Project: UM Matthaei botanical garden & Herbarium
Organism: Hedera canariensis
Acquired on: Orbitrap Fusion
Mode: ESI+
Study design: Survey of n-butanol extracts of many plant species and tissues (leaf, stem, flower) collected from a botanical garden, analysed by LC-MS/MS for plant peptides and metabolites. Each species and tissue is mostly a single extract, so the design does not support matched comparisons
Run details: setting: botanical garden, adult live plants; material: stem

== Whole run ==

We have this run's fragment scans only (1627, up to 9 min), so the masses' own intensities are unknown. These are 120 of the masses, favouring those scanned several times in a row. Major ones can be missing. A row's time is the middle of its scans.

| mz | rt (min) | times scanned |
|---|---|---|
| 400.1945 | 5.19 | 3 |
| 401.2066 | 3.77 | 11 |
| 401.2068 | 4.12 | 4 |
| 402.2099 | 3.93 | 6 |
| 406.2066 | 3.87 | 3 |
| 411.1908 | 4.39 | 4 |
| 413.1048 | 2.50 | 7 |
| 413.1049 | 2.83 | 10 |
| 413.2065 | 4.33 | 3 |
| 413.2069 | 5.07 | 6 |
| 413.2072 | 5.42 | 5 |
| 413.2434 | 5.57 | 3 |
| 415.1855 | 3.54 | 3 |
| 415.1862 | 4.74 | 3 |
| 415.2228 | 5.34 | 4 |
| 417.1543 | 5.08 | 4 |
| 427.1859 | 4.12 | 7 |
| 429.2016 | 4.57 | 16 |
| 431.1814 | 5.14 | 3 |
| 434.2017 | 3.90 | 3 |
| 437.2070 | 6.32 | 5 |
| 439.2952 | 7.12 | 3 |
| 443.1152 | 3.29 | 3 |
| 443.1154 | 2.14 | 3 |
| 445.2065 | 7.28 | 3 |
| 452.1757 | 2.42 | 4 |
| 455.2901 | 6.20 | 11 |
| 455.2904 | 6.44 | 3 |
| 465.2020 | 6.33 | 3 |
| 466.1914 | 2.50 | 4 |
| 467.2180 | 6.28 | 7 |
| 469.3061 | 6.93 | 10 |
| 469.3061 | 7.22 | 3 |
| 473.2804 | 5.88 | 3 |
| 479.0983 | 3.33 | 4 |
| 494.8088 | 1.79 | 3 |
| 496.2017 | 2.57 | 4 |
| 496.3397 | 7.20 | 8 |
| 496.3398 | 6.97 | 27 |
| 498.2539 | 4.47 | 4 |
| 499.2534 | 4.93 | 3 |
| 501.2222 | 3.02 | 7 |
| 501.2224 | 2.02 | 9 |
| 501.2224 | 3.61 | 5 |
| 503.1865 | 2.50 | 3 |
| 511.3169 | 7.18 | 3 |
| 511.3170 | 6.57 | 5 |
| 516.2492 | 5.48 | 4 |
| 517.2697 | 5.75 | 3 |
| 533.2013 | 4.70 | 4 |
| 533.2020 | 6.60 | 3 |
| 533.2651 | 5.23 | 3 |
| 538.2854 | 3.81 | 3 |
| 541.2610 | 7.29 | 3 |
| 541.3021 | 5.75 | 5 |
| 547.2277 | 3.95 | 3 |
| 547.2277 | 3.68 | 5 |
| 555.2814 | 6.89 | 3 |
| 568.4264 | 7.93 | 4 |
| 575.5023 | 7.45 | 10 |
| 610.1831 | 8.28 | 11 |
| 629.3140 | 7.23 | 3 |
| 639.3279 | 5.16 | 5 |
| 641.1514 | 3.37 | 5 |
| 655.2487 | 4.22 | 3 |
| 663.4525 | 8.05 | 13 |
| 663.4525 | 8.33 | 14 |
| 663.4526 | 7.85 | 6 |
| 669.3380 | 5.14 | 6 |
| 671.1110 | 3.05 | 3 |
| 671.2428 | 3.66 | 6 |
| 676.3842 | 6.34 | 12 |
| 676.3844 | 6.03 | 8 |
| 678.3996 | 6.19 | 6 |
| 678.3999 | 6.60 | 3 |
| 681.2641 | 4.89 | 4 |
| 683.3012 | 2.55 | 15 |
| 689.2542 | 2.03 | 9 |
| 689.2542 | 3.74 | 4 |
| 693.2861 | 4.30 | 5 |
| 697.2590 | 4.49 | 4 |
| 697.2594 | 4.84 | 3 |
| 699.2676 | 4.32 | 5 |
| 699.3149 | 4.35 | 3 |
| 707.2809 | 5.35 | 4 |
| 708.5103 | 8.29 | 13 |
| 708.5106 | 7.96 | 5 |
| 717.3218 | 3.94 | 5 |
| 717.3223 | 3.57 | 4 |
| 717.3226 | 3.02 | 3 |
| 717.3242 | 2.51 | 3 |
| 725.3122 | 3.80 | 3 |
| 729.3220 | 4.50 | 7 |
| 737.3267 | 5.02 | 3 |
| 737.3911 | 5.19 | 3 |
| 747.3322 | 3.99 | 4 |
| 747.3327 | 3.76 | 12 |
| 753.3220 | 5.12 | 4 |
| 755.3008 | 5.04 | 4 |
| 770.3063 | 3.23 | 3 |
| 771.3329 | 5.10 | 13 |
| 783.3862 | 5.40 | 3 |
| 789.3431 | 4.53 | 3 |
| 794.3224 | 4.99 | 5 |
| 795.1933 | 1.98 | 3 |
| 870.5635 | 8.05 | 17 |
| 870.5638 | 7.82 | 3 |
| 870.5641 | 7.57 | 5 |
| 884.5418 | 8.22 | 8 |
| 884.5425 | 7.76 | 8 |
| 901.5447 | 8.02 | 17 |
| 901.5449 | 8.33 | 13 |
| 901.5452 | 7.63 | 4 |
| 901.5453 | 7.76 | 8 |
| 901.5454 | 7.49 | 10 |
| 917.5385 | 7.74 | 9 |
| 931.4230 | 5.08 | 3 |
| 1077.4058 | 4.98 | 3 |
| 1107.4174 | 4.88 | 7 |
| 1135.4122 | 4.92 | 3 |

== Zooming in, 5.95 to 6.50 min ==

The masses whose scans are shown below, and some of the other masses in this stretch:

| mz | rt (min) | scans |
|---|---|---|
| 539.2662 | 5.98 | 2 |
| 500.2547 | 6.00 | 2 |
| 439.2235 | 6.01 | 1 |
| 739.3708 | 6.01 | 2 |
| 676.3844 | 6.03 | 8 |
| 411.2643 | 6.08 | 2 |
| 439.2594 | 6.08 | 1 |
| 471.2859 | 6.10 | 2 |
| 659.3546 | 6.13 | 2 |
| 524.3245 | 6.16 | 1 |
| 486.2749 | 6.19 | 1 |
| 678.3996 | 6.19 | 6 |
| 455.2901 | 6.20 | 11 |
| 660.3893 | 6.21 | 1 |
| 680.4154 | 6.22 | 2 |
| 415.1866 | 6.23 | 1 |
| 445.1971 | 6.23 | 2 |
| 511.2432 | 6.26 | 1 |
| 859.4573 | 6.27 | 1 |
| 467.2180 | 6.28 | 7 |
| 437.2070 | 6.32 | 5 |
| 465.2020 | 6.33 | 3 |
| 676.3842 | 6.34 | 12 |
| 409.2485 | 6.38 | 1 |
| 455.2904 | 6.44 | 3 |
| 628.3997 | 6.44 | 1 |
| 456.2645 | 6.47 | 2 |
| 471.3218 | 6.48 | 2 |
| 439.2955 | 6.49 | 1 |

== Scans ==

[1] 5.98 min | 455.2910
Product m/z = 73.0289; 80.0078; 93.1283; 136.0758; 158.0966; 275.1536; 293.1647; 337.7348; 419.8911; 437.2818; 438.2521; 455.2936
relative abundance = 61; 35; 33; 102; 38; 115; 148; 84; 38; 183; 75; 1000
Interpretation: Neutral losses: H2O to 437.2818. Fragments with one fitting formula: 158.0966 C11H12N+, 136.0758 C8H10NO+.

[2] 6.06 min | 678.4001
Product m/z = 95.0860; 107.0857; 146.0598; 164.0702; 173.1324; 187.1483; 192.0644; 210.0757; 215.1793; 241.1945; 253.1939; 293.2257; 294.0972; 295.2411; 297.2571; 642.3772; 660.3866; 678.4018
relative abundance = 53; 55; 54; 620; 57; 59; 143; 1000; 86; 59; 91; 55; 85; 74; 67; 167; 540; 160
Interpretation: Assigned ions: 210.0757 C10H12NO4+, 164.0702 C9H10NO2+. Ion formula probably C40H56NO8+. Confidence 0.77.

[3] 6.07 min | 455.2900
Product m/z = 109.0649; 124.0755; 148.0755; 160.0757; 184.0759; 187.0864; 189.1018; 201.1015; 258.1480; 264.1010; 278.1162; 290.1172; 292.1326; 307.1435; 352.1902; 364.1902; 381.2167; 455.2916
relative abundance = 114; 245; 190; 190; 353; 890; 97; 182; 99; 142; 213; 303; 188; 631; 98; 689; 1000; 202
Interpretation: Fragments with one fitting formula: 124.0755 C7H10NO+, 109.0649 C7H9O+. Tentative formulas, best first: C27H39N2O4+ 0.22.

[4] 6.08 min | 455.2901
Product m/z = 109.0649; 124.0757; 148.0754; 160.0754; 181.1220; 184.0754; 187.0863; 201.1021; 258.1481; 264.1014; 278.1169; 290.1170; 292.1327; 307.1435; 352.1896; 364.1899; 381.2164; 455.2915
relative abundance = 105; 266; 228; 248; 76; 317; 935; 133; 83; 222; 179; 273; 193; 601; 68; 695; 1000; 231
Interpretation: Tentative formulas, best first: C27H39N2O4+ 0.50. If right, neutral C27H38N2O4, [M+H]+. Assuming C27H39N2O4+: fragment formulas: 381.2164 C23H29N2O3+, 187.0863 C11H11N2O+, 184.0754 C12H10NO+, 124.0757 C7H10NO+.

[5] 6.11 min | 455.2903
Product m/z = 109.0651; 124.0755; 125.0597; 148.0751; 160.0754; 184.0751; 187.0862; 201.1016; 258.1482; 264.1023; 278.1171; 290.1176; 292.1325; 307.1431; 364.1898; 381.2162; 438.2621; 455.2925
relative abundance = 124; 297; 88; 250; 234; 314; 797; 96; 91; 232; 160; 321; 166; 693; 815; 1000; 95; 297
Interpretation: Fragments with one fitting formula: 148.0751 C9H10NO+, 125.0597 C7H9O2+, 124.0755 C7H10NO+, 109.0651 C7H9O+. Tentative formulas, best first: C27H39N2O4+ 0.47.

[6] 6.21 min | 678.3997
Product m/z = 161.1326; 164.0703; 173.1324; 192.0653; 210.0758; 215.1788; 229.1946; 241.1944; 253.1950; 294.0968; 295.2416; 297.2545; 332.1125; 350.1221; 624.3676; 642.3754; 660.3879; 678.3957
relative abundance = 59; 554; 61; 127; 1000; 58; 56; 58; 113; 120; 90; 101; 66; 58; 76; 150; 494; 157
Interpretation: Assigned product ions: 660.3879 C40H54NO7+, 294.0968 C14H16NO6+, 253.1950 C19H25+, 210.0758 C10H12NO4+, 192.0653 C10H10NO3+, 164.0703 C9H10NO2+. Ion formula probably C40H56NO8+. Confidence 0.77.

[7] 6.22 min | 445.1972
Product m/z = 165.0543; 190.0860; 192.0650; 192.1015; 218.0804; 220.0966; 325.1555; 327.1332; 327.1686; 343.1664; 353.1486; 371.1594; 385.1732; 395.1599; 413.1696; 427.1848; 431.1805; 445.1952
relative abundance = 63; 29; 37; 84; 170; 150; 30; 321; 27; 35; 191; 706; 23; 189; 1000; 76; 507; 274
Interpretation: Fragments: 431.1805 C22H27N2O7+, 413.1696 C22H25N2O6+, 395.1599 C22H23N2O5+, 371.1594 C20H23N2O5+, 353.1486 C20H21N2O4+, 327.1332 C18H19N2O4+. C23H29N2O7+; most likely C23H28N2O7 as [M+H]+. No structure assigned. Confidence 0.86.

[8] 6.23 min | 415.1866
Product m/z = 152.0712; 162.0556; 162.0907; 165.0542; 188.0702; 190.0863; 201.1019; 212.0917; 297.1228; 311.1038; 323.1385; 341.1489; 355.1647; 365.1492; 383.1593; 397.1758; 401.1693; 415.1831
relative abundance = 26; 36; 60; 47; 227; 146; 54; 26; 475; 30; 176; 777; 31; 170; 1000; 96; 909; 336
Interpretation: Fragments: 401.1693 C21H25N2O6+, 383.1593 C21H23N2O5+, 341.1489 C19H21N2O4+. C22H27N2O6+; most likely C22H26N2O6 as [M+H]+. No structure assigned. Confidence 0.88. Class: Indoles and derivatives.

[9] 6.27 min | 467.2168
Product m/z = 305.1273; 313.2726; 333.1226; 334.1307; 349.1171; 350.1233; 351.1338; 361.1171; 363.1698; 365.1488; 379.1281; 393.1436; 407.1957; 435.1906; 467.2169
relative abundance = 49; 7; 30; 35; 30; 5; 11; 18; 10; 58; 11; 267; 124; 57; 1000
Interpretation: C26H31N2O6+ fits the precursor's mass; [M+H]+ of C26H30N2O6. Structure not assigned.

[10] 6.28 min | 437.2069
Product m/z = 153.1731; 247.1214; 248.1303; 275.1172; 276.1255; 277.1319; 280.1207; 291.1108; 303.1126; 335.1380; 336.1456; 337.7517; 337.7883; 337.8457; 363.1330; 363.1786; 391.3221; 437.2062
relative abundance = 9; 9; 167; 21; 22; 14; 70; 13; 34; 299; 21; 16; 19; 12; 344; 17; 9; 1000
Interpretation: The ion is C25H29N2O5+. This scan alone may not settle the call. Confidence 0.94.

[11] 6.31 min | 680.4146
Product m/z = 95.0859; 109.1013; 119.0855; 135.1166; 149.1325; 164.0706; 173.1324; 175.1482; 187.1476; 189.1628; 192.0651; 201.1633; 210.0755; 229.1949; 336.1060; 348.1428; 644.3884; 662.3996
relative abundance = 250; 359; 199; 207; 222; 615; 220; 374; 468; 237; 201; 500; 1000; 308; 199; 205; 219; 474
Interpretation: Fragment formulas: 210.0755 C10H12NO4+, 201.1633 C15H21+, 164.0706 C9H10NO2+. Ion formula probably C40H58NO8+. Confidence 0.56.

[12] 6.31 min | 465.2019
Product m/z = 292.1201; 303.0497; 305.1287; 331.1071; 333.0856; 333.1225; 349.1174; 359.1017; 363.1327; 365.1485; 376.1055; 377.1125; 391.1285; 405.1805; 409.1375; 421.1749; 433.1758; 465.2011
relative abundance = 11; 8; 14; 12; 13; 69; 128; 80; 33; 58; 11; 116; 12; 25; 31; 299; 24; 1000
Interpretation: Tentative formulas, best first: C26H29N2O6+ 0.28.

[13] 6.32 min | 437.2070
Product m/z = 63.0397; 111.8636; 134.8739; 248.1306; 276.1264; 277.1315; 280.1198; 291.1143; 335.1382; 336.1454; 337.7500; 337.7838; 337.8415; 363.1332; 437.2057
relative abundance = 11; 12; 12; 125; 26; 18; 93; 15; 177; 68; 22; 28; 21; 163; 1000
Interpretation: Ion formula probably C25H29N2O5+. This scan alone may not settle the call. Confidence 0.86.

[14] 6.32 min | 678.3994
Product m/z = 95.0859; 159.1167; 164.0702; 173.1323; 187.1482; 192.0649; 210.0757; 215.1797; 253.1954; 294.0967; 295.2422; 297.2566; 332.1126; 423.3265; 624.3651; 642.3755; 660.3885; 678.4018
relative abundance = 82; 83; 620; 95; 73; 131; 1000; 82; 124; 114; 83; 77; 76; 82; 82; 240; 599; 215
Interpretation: Neutral losses: H2O to 660.3885. Assigned product ions: 660.3885 C40H54NO7+, 210.0757 C10H12NO4+, 164.0702 C9H10NO2+. Ion formula probably C40H56NO8+. Confidence 0.77.

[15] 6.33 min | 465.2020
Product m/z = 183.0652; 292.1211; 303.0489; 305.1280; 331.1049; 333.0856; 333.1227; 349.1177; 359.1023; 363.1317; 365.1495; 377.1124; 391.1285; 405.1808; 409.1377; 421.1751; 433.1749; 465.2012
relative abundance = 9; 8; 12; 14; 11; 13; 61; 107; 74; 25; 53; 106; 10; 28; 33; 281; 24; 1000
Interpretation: Tentative formulas, best first: C26H29N2O6+ 0.09.

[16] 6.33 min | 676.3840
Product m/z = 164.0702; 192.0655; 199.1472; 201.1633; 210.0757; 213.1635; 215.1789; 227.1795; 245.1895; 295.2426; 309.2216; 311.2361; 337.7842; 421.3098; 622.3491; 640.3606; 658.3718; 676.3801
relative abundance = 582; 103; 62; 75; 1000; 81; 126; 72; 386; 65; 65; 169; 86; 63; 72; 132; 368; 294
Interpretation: Assigned ions: 658.3718 C40H52NO7+, 640.3606 C40H50NO6+, 311.2361 C22H31O+, 245.1895 C17H25O+, 210.0757 C10H12NO4+, 164.0702 C9H10NO2+. Ion formula probably C40H54NO8+. Confidence 0.66.

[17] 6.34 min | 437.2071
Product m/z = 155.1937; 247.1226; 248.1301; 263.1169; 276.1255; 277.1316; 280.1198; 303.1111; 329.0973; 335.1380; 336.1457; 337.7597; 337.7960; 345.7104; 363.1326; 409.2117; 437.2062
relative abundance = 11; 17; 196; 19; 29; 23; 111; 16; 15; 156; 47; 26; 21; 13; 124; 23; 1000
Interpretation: Neutral losses: CO to 409.2117. Ion formula probably C25H29N2O5+. This scan alone may not settle the call. Confidence 0.68.

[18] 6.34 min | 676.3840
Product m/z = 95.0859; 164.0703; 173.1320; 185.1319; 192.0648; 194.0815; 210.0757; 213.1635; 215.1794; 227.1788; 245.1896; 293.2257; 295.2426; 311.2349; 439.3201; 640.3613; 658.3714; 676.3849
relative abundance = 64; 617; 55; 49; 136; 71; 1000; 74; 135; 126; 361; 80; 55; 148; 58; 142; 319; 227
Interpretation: Peaks explained: 658.3714 C40H52NO7+, 640.3613 C40H50NO6+, 245.1896 C17H25O+, 210.0757 C10H12NO4+, 192.0648 C10H10NO3+, 164.0703 C9H10NO2+. Ion formula probably C40H54NO8+. Confidence 0.66.

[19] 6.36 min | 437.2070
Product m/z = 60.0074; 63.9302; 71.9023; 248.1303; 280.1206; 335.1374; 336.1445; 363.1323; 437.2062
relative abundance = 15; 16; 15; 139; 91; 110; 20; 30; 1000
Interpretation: Ion formula probably C25H29N2O5+. This scan alone may not settle the call. Confidence 0.78.

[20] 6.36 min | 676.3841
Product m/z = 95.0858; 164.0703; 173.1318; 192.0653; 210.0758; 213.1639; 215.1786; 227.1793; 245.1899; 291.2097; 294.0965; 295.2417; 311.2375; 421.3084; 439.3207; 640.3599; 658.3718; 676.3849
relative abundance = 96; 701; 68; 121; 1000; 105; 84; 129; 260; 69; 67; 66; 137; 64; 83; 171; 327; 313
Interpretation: Assigned product ions: 658.3718 C40H52NO7+, 210.0758 C10H12NO4+, 164.0703 C9H10NO2+. Ion formula probably C40H54NO8+. Confidence 0.66.

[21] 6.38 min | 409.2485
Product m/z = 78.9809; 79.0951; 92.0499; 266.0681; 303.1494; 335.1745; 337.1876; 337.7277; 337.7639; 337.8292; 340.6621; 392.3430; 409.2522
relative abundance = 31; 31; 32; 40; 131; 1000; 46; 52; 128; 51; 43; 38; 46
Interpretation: Tentative formulas, best first: C25H33N2O3+ 0.08.

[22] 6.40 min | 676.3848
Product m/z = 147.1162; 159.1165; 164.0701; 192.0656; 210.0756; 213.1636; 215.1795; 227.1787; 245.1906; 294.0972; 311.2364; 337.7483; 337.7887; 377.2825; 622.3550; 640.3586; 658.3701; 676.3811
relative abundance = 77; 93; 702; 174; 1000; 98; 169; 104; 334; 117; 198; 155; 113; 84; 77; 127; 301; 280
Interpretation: Assigned ions: 210.0756 C10H12NO4+, 164.0701 C9H10NO2+. Ion formula probably C40H54NO8+. Confidence 0.66.

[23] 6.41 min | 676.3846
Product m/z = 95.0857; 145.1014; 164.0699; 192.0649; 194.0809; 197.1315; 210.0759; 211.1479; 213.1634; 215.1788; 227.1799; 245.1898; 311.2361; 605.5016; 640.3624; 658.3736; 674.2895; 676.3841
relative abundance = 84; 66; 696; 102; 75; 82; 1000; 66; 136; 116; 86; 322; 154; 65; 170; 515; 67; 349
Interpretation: Neutral losses: H2O to 658.3736, 2 H2O to 640.3624. Peaks explained: 658.3736 C40H52NO7+, 210.0759 C10H12NO4+, 164.0699 C9H10NO2+. Ion formula probably C40H54NO8+. Confidence 0.66.

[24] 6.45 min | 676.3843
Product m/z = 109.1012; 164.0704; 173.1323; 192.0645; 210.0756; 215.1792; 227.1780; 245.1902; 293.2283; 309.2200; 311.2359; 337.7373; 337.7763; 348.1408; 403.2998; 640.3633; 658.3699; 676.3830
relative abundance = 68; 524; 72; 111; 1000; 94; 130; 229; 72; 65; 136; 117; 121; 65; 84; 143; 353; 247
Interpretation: Neutral losses: 2 H2O to 640.3633. Assigned ions: 640.3633 C40H50NO6+, 245.1902 C17H25O+, 210.0756 C10H12NO4+, 164.0704 C9H10NO2+. Ion formula probably C40H54NO8+. Confidence 0.66.

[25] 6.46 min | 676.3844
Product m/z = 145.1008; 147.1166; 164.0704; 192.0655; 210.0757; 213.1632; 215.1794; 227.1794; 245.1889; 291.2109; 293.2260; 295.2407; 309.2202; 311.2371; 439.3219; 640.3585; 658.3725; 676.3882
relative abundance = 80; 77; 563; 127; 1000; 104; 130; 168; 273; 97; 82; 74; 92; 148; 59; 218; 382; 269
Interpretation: Ion formula probably C40H54NO8+. Confidence 0.66.

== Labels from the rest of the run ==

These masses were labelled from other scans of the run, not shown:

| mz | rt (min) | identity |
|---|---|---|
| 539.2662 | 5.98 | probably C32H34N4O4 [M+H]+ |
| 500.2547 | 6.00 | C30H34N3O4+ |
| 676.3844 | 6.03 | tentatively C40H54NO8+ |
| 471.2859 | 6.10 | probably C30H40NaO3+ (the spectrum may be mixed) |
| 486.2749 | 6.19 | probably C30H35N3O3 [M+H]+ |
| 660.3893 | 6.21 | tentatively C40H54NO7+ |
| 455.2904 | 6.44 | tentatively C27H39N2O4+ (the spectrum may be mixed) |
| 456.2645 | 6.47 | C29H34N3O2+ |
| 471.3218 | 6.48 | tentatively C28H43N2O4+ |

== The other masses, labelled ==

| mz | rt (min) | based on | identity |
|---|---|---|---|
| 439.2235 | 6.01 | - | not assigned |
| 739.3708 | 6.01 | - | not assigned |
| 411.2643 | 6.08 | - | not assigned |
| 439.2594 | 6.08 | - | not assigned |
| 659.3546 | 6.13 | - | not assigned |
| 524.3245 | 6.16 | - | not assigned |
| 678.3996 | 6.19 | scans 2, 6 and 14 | tentatively C40H56NO8+ |
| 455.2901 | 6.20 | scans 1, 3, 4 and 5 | not assigned |
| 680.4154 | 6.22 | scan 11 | tentatively C40H58NO8+ |
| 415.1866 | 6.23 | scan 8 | probably C22H26N2O6 [M+H]+ |
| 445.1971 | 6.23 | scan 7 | probably C23H28N2O7 [M+H]+ |
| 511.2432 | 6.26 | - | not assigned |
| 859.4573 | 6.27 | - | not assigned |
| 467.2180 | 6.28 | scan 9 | probably C26H30N2O6 [M+H]+ |
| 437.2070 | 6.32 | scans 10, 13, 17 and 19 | probably C25H29N2O5+ |
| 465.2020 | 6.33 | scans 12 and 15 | not assigned |
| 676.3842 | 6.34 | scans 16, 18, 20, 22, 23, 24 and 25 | tentatively C40H54NO8+ |
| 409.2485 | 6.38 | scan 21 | not assigned |
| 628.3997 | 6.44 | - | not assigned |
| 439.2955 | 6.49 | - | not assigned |